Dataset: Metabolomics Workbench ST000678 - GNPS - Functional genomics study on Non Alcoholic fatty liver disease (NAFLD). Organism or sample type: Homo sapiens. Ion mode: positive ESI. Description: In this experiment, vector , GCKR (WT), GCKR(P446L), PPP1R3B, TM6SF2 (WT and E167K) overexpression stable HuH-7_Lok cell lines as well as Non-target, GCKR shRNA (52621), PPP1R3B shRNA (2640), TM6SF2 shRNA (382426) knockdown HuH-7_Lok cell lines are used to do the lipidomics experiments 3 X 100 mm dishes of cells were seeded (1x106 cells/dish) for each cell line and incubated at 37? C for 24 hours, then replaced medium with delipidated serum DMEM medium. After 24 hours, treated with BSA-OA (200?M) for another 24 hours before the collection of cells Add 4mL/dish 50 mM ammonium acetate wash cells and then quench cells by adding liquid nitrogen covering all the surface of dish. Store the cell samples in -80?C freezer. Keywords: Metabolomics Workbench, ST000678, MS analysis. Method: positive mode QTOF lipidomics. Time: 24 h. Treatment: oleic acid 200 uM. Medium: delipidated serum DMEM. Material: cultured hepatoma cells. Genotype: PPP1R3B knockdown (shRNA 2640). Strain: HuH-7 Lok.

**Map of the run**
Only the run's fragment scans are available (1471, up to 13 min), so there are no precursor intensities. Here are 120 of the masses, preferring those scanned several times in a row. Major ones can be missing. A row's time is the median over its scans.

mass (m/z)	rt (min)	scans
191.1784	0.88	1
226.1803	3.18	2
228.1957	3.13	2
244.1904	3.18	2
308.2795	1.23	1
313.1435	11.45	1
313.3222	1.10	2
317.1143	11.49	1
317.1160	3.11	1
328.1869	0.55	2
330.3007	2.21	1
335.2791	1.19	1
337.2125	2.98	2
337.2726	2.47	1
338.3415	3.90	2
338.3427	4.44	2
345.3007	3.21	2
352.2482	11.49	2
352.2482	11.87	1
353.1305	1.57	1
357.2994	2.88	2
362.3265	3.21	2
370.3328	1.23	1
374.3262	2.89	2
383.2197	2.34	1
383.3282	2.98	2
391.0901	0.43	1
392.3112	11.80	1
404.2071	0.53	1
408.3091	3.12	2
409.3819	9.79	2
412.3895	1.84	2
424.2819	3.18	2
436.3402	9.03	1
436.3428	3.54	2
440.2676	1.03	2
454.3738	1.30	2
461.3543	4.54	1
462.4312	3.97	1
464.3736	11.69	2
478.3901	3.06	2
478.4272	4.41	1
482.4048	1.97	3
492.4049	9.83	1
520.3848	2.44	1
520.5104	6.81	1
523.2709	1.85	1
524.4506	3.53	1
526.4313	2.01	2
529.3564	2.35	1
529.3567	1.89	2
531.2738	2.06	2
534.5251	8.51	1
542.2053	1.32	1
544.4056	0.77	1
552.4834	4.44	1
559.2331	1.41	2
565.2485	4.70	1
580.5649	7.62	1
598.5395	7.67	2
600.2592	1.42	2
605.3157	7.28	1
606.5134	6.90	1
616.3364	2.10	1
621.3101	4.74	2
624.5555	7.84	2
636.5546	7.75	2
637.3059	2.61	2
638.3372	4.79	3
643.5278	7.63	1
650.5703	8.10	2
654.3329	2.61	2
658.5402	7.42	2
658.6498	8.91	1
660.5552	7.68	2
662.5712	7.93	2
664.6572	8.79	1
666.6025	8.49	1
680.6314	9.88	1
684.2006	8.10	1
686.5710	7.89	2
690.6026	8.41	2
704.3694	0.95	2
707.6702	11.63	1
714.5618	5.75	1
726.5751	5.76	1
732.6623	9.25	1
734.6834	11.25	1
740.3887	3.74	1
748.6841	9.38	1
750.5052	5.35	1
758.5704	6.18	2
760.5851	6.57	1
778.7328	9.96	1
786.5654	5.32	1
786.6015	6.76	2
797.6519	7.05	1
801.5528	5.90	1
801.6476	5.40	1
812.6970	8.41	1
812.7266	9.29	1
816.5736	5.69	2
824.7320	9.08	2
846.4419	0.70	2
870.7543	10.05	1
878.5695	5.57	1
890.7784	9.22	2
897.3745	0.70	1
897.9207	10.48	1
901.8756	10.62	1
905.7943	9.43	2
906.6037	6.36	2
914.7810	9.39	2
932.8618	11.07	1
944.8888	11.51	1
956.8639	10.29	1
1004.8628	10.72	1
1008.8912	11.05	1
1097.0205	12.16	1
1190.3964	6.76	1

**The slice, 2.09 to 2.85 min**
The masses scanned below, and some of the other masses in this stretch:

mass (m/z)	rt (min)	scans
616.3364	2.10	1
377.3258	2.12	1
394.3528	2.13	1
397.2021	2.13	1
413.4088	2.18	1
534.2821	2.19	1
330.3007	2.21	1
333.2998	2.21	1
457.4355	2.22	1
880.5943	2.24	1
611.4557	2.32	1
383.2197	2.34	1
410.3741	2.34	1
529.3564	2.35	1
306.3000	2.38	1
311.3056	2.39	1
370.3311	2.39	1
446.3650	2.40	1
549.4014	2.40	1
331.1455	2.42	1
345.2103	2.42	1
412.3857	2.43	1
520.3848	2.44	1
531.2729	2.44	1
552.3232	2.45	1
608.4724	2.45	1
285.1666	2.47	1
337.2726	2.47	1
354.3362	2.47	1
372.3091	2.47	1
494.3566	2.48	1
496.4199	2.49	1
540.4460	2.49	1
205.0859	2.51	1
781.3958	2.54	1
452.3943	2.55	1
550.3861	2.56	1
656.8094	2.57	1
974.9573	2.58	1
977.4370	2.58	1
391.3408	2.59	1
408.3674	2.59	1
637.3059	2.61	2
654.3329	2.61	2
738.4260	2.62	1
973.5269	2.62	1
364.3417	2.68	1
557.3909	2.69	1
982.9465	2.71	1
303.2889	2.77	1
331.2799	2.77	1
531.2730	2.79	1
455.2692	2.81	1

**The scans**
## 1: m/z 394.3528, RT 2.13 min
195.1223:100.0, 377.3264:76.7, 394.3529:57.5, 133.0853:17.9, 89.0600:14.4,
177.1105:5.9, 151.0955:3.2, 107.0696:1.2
Likely formula C21H44O5 ([M+NH4]+, ion C21H48NO5+). (p = 0.95).
Possible structures for C21H44O5 [M+NH4]+ (probability):
- 26% 2-[2-[2-(2-tridecoxyethoxy)ethoxy]ethoxy]ethanol, CCCCCCCCCCCCCOCCOCCOCCOCCO
- 3% 2-[2-[2-[2-(11-methyldodecoxy)ethoxy]ethoxy]ethoxy]ethanol, CC(C)CCCCCCCCCCOCCOCCOCCOCCO
- 71% not listed
Assigned peaks:
- 195.1223 C8H19O5+ (loss of C13H29N)
- 377.3264 C21H45O5+ (loss of NH3)
- 394.3529 C21H48NO5+ (precursor)

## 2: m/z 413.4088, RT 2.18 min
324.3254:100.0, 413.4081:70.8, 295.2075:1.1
[M]+ of C25H53N2O2; a weak lead is CCCCCCCCCCCCCCCCCC(=O)NCCC[N+](C)(C)CCO or something close to it. (p = 0.66). Likely class: Fatty Acyls.
Assigned peaks:
- 324.3254 C21H42NO+ (loss of C4H11NO)
- 413.4081 C25H53N2O2+ (precursor)

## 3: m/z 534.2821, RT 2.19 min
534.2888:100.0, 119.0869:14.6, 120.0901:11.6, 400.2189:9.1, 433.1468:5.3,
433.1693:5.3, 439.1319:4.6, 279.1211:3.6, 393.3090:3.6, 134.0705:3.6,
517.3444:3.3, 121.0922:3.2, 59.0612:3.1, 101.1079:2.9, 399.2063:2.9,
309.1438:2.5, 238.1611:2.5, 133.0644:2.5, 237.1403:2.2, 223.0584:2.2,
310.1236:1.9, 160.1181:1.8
Small ions: 101.1079 C5H13N2+, 59.0612 C2H7N2+.

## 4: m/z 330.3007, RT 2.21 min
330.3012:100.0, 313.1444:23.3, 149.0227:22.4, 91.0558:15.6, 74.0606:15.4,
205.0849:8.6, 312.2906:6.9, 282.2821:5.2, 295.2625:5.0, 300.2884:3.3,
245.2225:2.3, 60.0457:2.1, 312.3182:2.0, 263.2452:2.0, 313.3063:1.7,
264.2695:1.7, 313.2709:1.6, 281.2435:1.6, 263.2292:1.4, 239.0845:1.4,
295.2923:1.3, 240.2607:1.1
The ion is C19H40NO3+.

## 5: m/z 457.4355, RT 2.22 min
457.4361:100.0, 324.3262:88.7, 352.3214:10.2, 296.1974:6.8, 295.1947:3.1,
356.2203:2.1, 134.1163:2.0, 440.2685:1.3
Ranked ion formulas (unconfirmed): C27H57N2O3+, score 0.12.

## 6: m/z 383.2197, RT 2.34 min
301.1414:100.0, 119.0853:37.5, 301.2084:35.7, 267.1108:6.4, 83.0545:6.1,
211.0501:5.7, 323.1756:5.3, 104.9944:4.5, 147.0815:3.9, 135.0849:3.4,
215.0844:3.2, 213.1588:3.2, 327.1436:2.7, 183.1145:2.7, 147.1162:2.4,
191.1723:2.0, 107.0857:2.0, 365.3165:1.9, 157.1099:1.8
Ion formula probably C22H32NaO4+. This scan alone may not settle the call. (p = 0.86).
Possible structures for C22H32O4 [M+Na]+ (probability):
- 31% Iloprost, CC#CCC(C)C(O)C=CC1C(O)CC2CC(=CCCCC(=O)O)CC21
- 69% not listed
Assigned peaks:
- 104.9944 C4H2NaO2+
- 119.0853 C9H11+

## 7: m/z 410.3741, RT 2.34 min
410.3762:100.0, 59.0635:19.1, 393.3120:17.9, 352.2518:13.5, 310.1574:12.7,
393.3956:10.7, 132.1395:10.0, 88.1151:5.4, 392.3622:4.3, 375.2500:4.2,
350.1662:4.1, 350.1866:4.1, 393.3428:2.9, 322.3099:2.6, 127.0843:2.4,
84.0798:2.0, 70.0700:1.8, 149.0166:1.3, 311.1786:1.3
Neutral losses: H2O to 392.3622. Small ions: 84.0798 C5H10N+.

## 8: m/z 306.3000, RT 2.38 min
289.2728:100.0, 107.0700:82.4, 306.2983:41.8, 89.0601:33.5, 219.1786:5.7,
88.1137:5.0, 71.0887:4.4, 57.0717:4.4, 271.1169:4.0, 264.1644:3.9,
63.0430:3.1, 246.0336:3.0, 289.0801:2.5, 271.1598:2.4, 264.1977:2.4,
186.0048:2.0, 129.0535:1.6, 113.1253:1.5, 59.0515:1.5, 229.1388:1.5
Likely formula C17H36O3 ([M+NH4]+, ion C17H40NO3+). (p = 0.95).
Possible structures for C17H36O3 [M+NH4]+ (probability):
- 44% 2-(2-tridecoxyethoxy)ethanol, CCCCCCCCCCCCCOCCOCCO
- 3% 2-[2-(11-methyldodecoxy)ethoxy]ethanol, CC(C)CCCCCCCCCCOCCOCCO
- 53% not listed
Assigned peaks:
- 107.0700 C4H11O3+ (loss of C13H29N)
- 289.2728 C17H37O3+ (loss of NH3)
- 306.2983 C17H40NO3+ (precursor)

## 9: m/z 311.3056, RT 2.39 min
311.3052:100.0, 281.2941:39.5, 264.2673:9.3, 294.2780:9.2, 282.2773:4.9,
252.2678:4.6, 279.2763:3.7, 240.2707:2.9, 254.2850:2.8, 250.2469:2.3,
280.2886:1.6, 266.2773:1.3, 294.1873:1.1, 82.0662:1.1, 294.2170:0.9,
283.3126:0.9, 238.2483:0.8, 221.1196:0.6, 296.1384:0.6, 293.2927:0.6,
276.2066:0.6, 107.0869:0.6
The ion is C19H39N2O+. (p = 0.99).
Assigned peaks:
- 252.2678 C17H34N+ (loss of C2H5NO)
- 254.2850 C17H36N+ (loss of C2H3NO)
- 264.2673 C18H34N+ (loss of CH5NO)
- 281.2941 C18H37N2+ (loss of CH2O)
- 282.2773 C18H36NO+ (loss of CH3N)
- 294.2780 C19H36NO+ (loss of NH3)
- 311.3052 C19H39N2O+ (precursor)

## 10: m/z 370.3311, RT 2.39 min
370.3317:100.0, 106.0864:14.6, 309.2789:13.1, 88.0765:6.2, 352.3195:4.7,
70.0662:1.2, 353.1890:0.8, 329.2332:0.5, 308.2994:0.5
[M+H]+ of FA 18:1 amide of diethanolamine, C22H43NO3. (p = 0.90).
Assigned peaks:
- 70.0662 C4H8N+
- 88.0765 C4H10NO+
- 106.0864 C4H12NO2+
- 309.2789 C20H37O2+ (loss of C2H7NO)
- 352.3195 C22H42NO2+ (loss of H2O)
- 370.3317 C22H44NO3+ (precursor)

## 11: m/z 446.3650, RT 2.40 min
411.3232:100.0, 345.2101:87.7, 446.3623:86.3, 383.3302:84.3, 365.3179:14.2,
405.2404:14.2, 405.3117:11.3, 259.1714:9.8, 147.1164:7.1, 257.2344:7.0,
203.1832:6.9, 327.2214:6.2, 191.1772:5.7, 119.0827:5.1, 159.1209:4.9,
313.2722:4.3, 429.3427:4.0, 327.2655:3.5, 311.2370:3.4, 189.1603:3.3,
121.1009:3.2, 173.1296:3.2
Likely formula C28H44O3 ([M+NH4]+, ion C28H48NO3+). (p = 0.91).
Possible structures for C28H44O3 [M+NH4]+ (probability):
- 33% CC1CCC2(C(=O)O)CCC3C(=CCC4C3(C)CCC3C(C)(C)C(O)CCC34C)C2C1
- 14% CC1CCCC2(C(=O)O)CCC3C(=CCC4C3(C)CCC3C(C)(C)C(O)CCC34C)C12
- 4% C=C(C)C1CCC2(C(=O)O)CCC3C(CCC4C3CCC3C(C)(C)C(O)CCC43C)C12
- 4% CC1C(O)CCC2(C)C1CCC1(C)C3CCC4(C(=O)O)CCC(C)(C)CC4C3=CCC12
- 45% not listed
Assigned peaks:
- 147.1164 C11H15+
- 313.2722 C19H37O3+ (loss of C9H11N)
- 365.3179 C27H41+
- 383.3302 C27H43O+ (loss of CH5NO2)
- 411.3232 C28H43O2+ (loss of H2O + NH3)
- 446.3623 C28H48NO3+ (precursor)

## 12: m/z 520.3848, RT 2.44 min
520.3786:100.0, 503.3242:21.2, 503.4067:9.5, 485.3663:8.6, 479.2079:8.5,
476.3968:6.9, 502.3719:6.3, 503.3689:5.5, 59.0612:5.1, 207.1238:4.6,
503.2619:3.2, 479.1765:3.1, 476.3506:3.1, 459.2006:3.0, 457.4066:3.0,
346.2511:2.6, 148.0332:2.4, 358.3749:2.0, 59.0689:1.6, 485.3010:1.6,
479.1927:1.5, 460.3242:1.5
Neutral losses: H2O to 502.3719, CO2 to 476.3968. Small ions: 59.0612 C2H7N2+.

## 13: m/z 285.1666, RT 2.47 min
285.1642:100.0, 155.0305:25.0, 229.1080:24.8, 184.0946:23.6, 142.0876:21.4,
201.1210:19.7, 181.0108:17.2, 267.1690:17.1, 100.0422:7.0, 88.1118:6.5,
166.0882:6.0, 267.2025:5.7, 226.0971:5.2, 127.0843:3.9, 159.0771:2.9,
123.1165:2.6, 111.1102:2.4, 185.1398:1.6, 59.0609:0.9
Small ions: 123.1165 C9H15+, 88.1118 C5H14N+.

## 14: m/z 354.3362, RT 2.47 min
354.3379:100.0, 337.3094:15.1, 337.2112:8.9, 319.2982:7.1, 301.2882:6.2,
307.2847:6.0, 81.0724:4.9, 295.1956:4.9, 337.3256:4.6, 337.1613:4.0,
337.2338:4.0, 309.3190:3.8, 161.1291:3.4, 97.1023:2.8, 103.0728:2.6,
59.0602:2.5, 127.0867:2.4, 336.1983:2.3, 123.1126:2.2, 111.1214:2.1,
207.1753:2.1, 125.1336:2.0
The ion is C22H44NO2+.

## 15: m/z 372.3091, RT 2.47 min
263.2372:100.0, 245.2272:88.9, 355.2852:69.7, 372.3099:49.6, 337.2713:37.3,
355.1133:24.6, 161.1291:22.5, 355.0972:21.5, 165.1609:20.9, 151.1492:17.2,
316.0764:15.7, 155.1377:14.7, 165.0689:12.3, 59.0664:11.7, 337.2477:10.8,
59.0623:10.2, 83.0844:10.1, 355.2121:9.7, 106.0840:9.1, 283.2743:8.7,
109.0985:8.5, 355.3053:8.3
Ion formula probably C19H43NNaO4+. Another ion of the same compound would help confirm this. (p = 0.57).
Assigned peaks:
- 83.0844 C6H11+
- 151.1492 C11H19+
- 245.2272 C18H29+
- 263.2372 C18H31O+
- 372.3099 C19H43NNaO4+ (precursor)

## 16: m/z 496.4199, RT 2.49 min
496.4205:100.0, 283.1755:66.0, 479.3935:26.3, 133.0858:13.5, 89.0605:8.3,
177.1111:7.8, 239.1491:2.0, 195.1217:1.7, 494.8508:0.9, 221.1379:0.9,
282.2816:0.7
Likely formula C26H54O7 ([M+NH4]+, ion C26H58NO7+). (p = 0.99).
Assigned peaks:
- 283.1755 C12H27O7+
- 479.3935 C26H55O7+ (loss of NH3)
- 496.4205 C26H58NO7+ (precursor)

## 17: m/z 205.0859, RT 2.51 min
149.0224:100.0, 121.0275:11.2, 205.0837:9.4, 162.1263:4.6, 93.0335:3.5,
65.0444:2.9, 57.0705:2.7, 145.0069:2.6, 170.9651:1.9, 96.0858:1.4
The ion is C12H13O3+. (p = 1.00).
Assigned peaks:
- 121.0275 C7H5O2+ (loss of C5H8O)
- 149.0224 C8H5O3+ (loss of C4H8)
- 205.0837 C12H13O3+ (precursor)

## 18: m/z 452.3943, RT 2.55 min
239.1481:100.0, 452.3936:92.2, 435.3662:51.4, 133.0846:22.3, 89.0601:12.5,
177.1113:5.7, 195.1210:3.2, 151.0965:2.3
Likely formula C24H50O6 ([M+NH4]+, ion C24H54NO6+). (p = 0.98). Likely class: Organooxygen compounds.
Possible structures for C24H50O6 [M+NH4]+ (probability):
- 43% CCCCCCCCCCCCCCOCCOCCOCCOCCOCCO
- 5% CCCCCCCCCCCCC(C)OCCOCCOCCOCCOCCO (in silico)
- 52% not listed
Assigned peaks:
- 239.1481 C10H23O6+
- 435.3662 C24H51O6+ (loss of NH3)
- 452.3936 C24H54NO6+ (precursor)

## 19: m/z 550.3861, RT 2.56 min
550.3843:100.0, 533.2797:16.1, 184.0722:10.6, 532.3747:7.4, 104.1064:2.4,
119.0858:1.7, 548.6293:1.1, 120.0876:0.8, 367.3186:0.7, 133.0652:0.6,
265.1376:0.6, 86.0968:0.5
Level 3: LPC 20:1 | C28H56NO7P | [M+H]+.
Assigned peaks:
- 104.1064 C5H14NO+
- 119.0858 C9H11+
- 184.0722 C5H15NO4P+
- 367.3186 C23H43O3+ (loss of C5H14NO4P)
- 532.3747 C28H55NO6P+ (loss of H2O)
- 550.3843 C28H57NO7P+ (precursor)

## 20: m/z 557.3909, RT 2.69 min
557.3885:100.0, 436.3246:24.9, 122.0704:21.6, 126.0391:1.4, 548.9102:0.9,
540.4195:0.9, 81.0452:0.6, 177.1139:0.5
Likely formula C32H53N4O2S ([M]+, ion C32H53N4O2S+). (p = 0.95).
Possible structures for C32H53N4O2S [M]+ (probability):
- 12% CCCCCCCCC=CCCCCCCCCCC(=O)OCCc1sc[n+](Cc2cnc(C)nc2N)c1C (in silico)
- 8% CCCCCCCCC=CCCCCCCCCCC(=O)Nc1nc(C)ncc1C[n+]1csc(CCO)c1C (in silico)
- 80% not listed
Assigned peaks:
- 122.0704 C6H8N3+
- 436.3246 C26H46NO2S+ (loss of C6H7N3)
- 557.3885 C32H53N4O2S+ (precursor)

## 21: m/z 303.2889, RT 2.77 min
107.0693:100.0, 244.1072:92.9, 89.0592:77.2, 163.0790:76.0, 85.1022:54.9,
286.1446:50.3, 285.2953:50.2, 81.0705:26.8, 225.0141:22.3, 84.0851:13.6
Ion formula probably C18H39O3+.

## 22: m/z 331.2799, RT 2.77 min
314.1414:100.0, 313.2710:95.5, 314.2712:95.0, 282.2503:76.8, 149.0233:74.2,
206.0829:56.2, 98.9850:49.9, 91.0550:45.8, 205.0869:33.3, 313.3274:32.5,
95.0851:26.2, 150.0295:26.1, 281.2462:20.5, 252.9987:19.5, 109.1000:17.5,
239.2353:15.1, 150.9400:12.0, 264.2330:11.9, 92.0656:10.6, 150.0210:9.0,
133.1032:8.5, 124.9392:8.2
Neutral losses: H2O to 313.2710. Small ions: 95.0851 C7H11+, 91.0550 C7H7+. Often a marker: 91.0550 (benzyl or tropylium); isomers are possible.

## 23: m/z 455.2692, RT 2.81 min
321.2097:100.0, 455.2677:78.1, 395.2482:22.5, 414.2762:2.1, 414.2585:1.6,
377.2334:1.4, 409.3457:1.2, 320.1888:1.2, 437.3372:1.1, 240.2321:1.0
Neutral losses: C2H4O2 to 395.2482. Ranked ion formulas (unconfirmed): C30H35N2O2+, score 0.42.

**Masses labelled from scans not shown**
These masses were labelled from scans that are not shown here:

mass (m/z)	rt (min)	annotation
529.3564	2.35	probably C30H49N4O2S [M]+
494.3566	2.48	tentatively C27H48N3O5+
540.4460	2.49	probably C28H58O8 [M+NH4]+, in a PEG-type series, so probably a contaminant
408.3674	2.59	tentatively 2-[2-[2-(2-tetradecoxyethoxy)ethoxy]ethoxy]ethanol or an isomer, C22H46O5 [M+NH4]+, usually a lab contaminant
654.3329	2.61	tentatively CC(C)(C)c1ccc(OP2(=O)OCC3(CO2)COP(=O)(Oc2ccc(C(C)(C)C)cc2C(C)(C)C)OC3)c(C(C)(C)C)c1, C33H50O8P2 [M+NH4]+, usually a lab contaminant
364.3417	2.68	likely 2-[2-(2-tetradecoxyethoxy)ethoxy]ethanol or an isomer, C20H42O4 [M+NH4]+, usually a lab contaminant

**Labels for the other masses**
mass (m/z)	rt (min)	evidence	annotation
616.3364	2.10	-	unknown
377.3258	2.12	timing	probably [M+H]+ of the molecule that gives 394.3528 (C21H44O5), in a PEG-type series, so probably a contaminant
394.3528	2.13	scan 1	probably C21H44O5 [M+NH4]+, in a PEG-type series, so probably a contaminant
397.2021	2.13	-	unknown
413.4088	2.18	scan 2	tentatively CCCCCCCCCCCCCCCCCC(=O)NCCC[N+](C)(C)CCO or an isomer, C25H53N2O2 [M]+
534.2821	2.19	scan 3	unknown
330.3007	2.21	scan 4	probably C19H40NO3+
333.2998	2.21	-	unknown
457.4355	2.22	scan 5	unknown
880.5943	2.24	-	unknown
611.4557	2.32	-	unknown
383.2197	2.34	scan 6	tentatively C22H32NaO4+
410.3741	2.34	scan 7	unknown
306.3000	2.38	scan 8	probably C17H36O3 [M+NH4]+, in a PEG-type series, so probably a contaminant
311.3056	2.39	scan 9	C19H39N2O+
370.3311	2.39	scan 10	FA 18:1 amide of diethanolamine, C22H43NO3 [M+H]+, usually a lab contaminant
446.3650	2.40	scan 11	probably C28H44O3 [M+NH4]+
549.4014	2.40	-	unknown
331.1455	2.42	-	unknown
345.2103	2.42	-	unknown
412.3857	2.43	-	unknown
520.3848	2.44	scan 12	unknown
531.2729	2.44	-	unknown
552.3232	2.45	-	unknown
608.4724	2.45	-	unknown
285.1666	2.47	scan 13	unknown
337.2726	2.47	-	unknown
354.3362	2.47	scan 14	probably C22H44NO2+
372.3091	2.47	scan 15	tentatively C19H43NNaO4+
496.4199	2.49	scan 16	probably C26H54O7 [M+NH4]+, in a PEG-type series, so probably a contaminant
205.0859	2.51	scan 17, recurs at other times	C12H13O3+ (perhaps background, or a peak's tail)
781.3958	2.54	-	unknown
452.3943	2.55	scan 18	probably C24H50O6 [M+NH4]+, in a PEG-type series, so probably a contaminant
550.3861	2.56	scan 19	LPC 20:1, C28H56NO7P [M+H]+
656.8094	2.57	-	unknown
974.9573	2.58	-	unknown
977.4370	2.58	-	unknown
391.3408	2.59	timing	probably [M+H]+ of the molecule that gives 408.3674 (C22H46O5), usually a lab contaminant
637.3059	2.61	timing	probably [M+H]+ of the molecule that gives 654.3329 (C33H50O8P2), usually a lab contaminant
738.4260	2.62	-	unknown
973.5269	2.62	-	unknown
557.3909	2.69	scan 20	probably C32H53N4O2S [M]+
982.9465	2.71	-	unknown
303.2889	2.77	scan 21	tentatively C18H39O3+
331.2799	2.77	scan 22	unknown
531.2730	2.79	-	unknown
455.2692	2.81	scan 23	unknown

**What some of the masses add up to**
- At 2.13 min, 2 masses probably come from one molecule, C21H44O5, in a PEG-type series, so probably a contaminant: 394.3528 [M+NH4]+ and 377.3258 [M+H]+.
- At 2.59 min, 2 masses probably come from one molecule, tentatively 2-[2-[2-(2-tetradecoxyethoxy)ethoxy]ethoxy]ethanol or an isomer (C22H46O5), usually a lab contaminant: 408.3674 [M+NH4]+ and 391.3408 [M+H]+.
- At 2.61 min, 2 masses probably come from one molecule, tentatively CC(C)(C)c1ccc(OP2(=O)OCC3(CO2)COP(=O)(Oc2ccc(C(C)(C)C)cc2C(C)(C)C)OC3)c(C(C)(C)C)c1 (C33H50O8P2), usually a lab contaminant: 654.3329 [M+NH4]+ and 637.3059 [M+H]+.